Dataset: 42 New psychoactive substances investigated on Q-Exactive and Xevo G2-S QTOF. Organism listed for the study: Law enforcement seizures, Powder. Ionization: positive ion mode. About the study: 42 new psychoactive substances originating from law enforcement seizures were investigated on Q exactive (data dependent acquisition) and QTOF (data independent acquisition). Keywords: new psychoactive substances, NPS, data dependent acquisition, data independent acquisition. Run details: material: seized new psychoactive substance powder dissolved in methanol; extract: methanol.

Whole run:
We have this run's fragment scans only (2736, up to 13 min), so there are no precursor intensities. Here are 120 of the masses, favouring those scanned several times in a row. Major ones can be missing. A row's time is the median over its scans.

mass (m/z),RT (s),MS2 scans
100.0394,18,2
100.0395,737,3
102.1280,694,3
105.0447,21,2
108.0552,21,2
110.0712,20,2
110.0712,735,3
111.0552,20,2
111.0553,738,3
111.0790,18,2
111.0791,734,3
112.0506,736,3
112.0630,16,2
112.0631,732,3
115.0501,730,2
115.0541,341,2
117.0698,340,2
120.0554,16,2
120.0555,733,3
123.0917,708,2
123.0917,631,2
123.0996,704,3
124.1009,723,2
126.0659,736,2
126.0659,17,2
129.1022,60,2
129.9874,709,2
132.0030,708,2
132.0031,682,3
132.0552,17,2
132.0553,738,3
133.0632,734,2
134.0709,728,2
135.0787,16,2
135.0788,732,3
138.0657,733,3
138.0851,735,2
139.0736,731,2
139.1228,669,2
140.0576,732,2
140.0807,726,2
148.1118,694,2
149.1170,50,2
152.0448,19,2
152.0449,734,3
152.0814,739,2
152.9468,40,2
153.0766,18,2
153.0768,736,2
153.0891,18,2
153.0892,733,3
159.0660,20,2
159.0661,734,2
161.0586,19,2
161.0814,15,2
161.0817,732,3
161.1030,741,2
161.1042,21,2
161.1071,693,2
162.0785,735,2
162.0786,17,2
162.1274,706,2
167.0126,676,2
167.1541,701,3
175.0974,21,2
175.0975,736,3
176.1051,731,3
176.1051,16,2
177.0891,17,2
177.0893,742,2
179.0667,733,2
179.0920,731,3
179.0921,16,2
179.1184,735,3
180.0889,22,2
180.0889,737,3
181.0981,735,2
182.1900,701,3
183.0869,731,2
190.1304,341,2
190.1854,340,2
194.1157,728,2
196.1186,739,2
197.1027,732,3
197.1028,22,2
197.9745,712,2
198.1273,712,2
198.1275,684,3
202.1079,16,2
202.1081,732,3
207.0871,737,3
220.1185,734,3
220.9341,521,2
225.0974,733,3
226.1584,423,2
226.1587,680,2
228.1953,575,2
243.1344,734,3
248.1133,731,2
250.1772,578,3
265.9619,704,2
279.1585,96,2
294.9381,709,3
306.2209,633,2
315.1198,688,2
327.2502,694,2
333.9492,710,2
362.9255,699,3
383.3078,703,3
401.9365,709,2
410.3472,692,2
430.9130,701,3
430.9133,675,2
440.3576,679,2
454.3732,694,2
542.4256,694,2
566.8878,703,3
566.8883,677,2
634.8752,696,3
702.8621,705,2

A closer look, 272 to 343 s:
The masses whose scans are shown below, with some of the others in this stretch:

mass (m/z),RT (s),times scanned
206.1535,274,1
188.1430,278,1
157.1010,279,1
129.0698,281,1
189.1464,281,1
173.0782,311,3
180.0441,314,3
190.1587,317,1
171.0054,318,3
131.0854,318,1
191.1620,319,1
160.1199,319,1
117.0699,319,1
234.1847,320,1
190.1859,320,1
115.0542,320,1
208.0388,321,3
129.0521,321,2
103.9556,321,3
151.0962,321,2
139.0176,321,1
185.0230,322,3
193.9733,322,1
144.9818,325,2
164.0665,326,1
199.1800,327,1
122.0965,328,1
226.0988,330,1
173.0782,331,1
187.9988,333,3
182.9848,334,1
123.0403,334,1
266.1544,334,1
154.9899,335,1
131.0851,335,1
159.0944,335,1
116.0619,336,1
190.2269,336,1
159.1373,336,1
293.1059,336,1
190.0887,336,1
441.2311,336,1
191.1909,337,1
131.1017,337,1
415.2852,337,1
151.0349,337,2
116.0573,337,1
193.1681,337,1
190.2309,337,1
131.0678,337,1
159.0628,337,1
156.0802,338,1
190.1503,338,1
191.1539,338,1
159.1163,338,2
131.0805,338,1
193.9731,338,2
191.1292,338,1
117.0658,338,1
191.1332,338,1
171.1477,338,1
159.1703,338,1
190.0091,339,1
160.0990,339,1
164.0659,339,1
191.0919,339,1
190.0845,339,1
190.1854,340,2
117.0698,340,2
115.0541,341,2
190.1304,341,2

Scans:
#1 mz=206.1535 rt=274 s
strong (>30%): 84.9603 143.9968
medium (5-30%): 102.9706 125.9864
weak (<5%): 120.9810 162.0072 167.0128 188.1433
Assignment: Best ion formula, uncertain: C13H20NO+. This spectrum alone may not be enough to confirm it. Much of the strong signal is not assigned to this ion.

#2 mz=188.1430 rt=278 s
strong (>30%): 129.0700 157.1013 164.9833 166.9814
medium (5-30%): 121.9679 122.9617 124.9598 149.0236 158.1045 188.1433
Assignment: Losses from the precursor: CH5N to 157.1013, C3H9N to 129.0700.

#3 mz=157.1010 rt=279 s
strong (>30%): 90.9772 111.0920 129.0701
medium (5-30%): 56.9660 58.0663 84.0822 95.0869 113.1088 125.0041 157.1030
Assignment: Losses from the precursor: C2H4 to 129.0701. Fragments with one fitting formula: 95.0869 C7H11+.

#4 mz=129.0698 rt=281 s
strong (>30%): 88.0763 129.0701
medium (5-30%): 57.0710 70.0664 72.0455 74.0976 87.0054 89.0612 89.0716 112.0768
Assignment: No annotation.

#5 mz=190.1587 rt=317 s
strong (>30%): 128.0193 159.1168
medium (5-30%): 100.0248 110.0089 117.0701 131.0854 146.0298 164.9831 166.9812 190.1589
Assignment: Ion formula C13H20N+; adduct and structure open. Much of the strong signal is not assigned to this ion.

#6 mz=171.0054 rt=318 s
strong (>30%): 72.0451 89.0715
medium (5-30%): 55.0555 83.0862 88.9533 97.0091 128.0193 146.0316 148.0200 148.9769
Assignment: Unknown.

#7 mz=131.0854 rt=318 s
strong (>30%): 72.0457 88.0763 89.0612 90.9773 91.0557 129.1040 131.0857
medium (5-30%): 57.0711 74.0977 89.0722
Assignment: Fragments with one fitting formula: 57.0711 C4H9+.

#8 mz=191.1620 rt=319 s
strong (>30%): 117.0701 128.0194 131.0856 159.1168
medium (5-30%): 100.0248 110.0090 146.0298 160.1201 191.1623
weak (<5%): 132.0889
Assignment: Ion formula C13H20N+; adduct and structure open. What was isolated is the M+1 isotope of that ion.

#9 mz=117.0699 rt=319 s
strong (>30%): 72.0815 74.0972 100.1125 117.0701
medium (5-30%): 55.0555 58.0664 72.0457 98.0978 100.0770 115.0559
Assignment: Best ion formula, uncertain: C9H9+. Another ion of the same compound would help confirm this. Much of the strong signal is not assigned to this ion.

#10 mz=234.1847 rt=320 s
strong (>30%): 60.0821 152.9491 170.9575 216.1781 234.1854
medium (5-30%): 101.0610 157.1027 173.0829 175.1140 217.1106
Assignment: Fragments with one fitting formula: 60.0821 C3H10N+.

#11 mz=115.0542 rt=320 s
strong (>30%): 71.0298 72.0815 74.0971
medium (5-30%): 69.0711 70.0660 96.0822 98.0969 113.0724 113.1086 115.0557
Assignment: Unassigned.

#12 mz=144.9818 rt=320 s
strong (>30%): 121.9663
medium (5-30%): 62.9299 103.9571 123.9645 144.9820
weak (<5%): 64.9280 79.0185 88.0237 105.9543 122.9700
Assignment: Reads as inorganic or metal-containing ion.

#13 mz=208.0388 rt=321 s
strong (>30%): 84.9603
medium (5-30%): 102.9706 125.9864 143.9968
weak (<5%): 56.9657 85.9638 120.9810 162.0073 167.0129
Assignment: Probably not a sample metabolite as such: calcium adduct ion, CaC7H10N3O2+.

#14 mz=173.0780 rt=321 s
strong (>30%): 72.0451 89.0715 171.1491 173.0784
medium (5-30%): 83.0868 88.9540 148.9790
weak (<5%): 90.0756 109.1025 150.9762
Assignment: No confident match or formula.

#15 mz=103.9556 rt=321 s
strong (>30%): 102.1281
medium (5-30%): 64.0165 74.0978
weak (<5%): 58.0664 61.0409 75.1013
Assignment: Not annotated.

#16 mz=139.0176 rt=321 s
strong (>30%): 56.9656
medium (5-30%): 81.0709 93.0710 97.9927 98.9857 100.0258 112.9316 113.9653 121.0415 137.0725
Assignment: Probably not a sample metabolite as such: calcium adduct ion, CaC4H7N2O+.

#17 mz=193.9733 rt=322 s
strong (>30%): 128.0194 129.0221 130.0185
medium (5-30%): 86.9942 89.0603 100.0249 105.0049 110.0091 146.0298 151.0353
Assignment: No annotation.

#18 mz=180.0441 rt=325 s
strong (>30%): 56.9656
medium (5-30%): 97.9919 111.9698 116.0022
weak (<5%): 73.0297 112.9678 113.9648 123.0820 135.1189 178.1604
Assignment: Probably not a sample metabolite as such: calcium adduct ion, CaC6H10N3O+.

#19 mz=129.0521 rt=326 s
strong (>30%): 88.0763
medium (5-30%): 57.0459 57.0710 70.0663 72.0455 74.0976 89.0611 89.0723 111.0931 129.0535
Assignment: Fragments with one fitting formula: 89.0611 C4H9O2+, 57.0710 C4H9+.

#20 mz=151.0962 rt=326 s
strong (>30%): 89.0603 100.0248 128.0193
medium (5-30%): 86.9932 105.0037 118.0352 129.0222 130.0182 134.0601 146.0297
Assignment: Ion formula C6H15O4+; adduct and structure open. Much of the strong signal is not assigned to this ion.

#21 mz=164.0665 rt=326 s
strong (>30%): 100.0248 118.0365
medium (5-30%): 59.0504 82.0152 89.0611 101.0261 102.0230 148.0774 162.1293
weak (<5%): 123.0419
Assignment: Probably not a sample metabolite as such: magnesium adduct ion, MgC6H10N3O+. This scan alone may not settle the call.

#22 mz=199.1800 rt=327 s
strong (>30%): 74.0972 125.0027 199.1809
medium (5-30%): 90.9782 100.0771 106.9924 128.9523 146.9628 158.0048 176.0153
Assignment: Ion C11H23N2O+, likely [M+H]+ of C11H22N2O; structure open.

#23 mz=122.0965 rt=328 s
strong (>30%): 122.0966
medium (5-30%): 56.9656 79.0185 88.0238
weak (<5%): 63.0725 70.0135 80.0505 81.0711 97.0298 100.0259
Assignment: Ion formula C8H12N+; adduct and structure open. This scan alone may not settle the call.

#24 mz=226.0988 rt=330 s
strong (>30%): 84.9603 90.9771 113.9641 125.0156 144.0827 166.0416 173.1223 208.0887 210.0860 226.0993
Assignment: Ion C12H17ClNO+, likely [M+H]+ of C12H16ClNO; structure open. Much of the strong signal is not assigned to this ion.

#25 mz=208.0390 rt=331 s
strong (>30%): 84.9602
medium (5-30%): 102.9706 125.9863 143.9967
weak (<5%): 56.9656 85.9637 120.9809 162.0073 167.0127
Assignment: Probably not a sample metabolite as such: calcium adduct ion, CaC7H10N3O2+.

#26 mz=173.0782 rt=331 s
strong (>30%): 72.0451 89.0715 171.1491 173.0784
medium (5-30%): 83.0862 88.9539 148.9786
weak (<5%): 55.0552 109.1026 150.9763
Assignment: Ion formula C6H14NaO4+; adduct and structure open. Another ion of the same compound would help confirm this. Much of the strong signal is not assigned to this ion.

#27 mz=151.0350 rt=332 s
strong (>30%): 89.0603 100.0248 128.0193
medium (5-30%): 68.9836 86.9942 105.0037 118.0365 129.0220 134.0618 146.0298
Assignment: Probably not a sample metabolite as such: magnesium adduct ion, MgC5H7N2O2+.

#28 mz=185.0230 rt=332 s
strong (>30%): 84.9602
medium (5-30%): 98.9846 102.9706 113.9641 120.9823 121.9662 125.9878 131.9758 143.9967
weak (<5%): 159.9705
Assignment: Probably not a sample metabolite as such: calcium adduct ion, CaC6H8N3Na+.

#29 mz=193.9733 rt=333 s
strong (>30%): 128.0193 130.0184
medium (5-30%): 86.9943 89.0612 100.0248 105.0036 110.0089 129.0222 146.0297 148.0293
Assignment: No annotation.

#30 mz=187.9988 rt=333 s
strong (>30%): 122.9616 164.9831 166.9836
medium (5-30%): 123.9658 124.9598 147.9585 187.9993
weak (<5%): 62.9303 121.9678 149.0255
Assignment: Reads as inorganic or metal-containing ion.

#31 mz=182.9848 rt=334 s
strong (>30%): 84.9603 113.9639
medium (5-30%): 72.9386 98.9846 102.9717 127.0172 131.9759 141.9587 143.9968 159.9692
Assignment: Reads as inorganic or metal-containing ion. This scan alone may not settle the call.

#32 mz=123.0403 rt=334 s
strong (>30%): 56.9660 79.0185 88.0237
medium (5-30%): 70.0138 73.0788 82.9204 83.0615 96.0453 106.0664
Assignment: No confident match or formula.

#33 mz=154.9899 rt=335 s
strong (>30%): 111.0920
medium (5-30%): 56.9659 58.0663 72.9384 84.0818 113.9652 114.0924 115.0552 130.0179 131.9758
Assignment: No annotation.

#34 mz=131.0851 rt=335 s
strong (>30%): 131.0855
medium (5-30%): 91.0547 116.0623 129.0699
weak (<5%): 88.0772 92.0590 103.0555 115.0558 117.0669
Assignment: Ion formula C10H11+; adduct and structure open. Likely class: Benzene and substituted derivatives.
Annotated peaks:
- 131.0855 C10H11+ (precursor)
- 115.0558 C9H7+ (loss of CH4)
- 91.0547 C7H7+ (loss of C3H4)

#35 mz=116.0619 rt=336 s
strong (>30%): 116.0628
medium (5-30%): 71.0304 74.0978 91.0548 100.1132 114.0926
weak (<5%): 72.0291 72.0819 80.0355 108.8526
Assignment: Not annotated.

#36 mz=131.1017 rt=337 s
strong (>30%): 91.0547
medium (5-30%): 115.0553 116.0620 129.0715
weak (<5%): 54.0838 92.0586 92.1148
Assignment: Unknown.

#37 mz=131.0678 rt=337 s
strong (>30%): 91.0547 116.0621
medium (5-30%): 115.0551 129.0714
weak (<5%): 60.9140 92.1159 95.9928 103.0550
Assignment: Unknown.

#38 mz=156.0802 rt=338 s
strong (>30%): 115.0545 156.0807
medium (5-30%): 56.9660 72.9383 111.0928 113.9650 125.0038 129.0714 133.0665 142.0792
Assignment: Best ion formula, uncertain: C11H10N+.
Annotated peaks:
- 156.0807 C11H10N+ (precursor)
- 129.0714 C10H9+ (loss of HCN)
- 115.0545 C9H7+ (loss of C2H3N)

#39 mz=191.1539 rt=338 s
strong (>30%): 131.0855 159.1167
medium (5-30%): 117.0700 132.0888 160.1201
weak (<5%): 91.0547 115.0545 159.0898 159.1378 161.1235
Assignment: Ion C12H19N2+, likely [M+H]+ of C12H18N2; structure open.

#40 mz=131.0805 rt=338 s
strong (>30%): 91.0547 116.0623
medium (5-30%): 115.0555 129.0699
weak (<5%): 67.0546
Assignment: Unassigned.

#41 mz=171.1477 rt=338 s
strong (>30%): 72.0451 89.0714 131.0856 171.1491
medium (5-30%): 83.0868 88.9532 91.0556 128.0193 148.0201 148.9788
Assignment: Ion formula C9H19N2O+; adduct and structure open. This scan alone may not settle the call.

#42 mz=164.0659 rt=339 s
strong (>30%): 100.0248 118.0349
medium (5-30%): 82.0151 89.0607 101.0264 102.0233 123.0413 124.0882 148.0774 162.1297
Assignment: Probably not a sample metabolite as such: magnesium adduct ion, MgC6H10N3O+. This scan alone may not settle the call.

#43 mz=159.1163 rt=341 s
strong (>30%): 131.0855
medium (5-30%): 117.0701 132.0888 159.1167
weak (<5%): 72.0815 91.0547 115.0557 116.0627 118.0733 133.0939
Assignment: Ion formula C12H15+; adduct and structure open.
Annotated peaks:
- 159.1167 C12H15+ (precursor)
- 131.0855 C10H11+ (loss of C2H4)
- 117.0701 C9H9+ (loss of C3H6)

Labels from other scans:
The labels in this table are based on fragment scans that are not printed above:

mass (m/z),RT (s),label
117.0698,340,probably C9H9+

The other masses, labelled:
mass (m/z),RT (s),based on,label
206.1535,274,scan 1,tentatively C13H20NO+ (the spectrum may be mixed)
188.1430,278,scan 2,not assigned
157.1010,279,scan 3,not assigned
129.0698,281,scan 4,not assigned
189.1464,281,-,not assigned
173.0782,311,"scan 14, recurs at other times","not assigned (perhaps background, or a peak's tail)"
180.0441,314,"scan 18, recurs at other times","probably a calcium adduct ion (perhaps background, or a peak's tail)"
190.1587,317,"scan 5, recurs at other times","probably C13H20N+ (the spectrum may be mixed) (perhaps background, or a peak's tail)"
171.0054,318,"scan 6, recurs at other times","not assigned (perhaps background, or a peak's tail)"
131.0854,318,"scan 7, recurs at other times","not assigned (perhaps background, or a peak's tail)"
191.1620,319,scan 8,perhaps an isotope peak of C13H20N+
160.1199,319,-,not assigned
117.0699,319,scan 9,tentatively C9H9+ (the spectrum may be mixed)
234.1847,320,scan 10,not assigned
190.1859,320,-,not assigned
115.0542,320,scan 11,not assigned
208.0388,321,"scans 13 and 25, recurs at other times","probably a calcium adduct ion (perhaps background, or a peak's tail)"
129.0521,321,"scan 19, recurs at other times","not assigned (perhaps background, or a peak's tail)"
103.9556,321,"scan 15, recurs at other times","not assigned (perhaps background, or a peak's tail)"
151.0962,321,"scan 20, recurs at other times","probably C6H15O4+ (the spectrum may be mixed) (perhaps background, or a peak's tail)"
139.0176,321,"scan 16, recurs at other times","probably a calcium adduct ion (perhaps background, or a peak's tail)"
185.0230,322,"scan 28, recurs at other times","probably a calcium adduct ion (perhaps background, or a peak's tail)"
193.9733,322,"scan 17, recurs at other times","not assigned (perhaps background, or a peak's tail)"
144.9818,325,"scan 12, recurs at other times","probably an inorganic or metal-containing ion (perhaps background, or a peak's tail)"
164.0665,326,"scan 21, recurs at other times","probably a magnesium adduct ion (perhaps background, or a peak's tail)"
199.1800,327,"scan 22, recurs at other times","probably C11H22N2O [M+H]+ (perhaps background, or a peak's tail)"
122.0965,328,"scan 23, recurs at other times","probably C8H12N+ (perhaps background, or a peak's tail)"
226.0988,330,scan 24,probably C12H16ClNO [M+H]+ (the spectrum may be mixed)
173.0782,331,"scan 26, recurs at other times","probably C6H14NaO4+ (the spectrum may be mixed) (perhaps background, or a peak's tail)"
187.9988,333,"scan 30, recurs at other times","probably an inorganic or metal-containing ion (perhaps background, or a peak's tail)"
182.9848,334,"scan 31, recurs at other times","probably an inorganic or metal-containing ion (perhaps background, or a peak's tail)"
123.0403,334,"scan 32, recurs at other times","not assigned (perhaps background, or a peak's tail)"
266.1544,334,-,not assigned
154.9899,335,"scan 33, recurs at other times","not assigned (perhaps background, or a peak's tail)"
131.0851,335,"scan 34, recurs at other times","C10H11+ (perhaps background, or a peak's tail)"
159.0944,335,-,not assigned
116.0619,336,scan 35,not assigned
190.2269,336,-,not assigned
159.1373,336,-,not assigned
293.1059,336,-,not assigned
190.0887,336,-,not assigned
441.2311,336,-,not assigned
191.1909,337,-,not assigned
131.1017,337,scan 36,not assigned
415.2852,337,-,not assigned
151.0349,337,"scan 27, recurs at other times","probably a magnesium adduct ion (perhaps background, or a peak's tail)"
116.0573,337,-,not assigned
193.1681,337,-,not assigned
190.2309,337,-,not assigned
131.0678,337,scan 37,not assigned
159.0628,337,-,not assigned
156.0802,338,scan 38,tentatively C11H10N+
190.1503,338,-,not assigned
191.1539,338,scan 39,probably C12H18N2 [M+H]+
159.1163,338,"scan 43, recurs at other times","C12H15+ (perhaps background, or a peak's tail)"
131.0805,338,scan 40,not assigned
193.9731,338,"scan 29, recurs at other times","not assigned (perhaps background, or a peak's tail)"
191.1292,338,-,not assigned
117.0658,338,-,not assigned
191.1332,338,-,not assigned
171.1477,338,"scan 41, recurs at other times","probably C9H19N2O+ (perhaps background, or a peak's tail)"
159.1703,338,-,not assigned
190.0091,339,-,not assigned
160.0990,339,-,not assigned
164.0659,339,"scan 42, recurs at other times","probably a magnesium adduct ion (perhaps background, or a peak's tail)"
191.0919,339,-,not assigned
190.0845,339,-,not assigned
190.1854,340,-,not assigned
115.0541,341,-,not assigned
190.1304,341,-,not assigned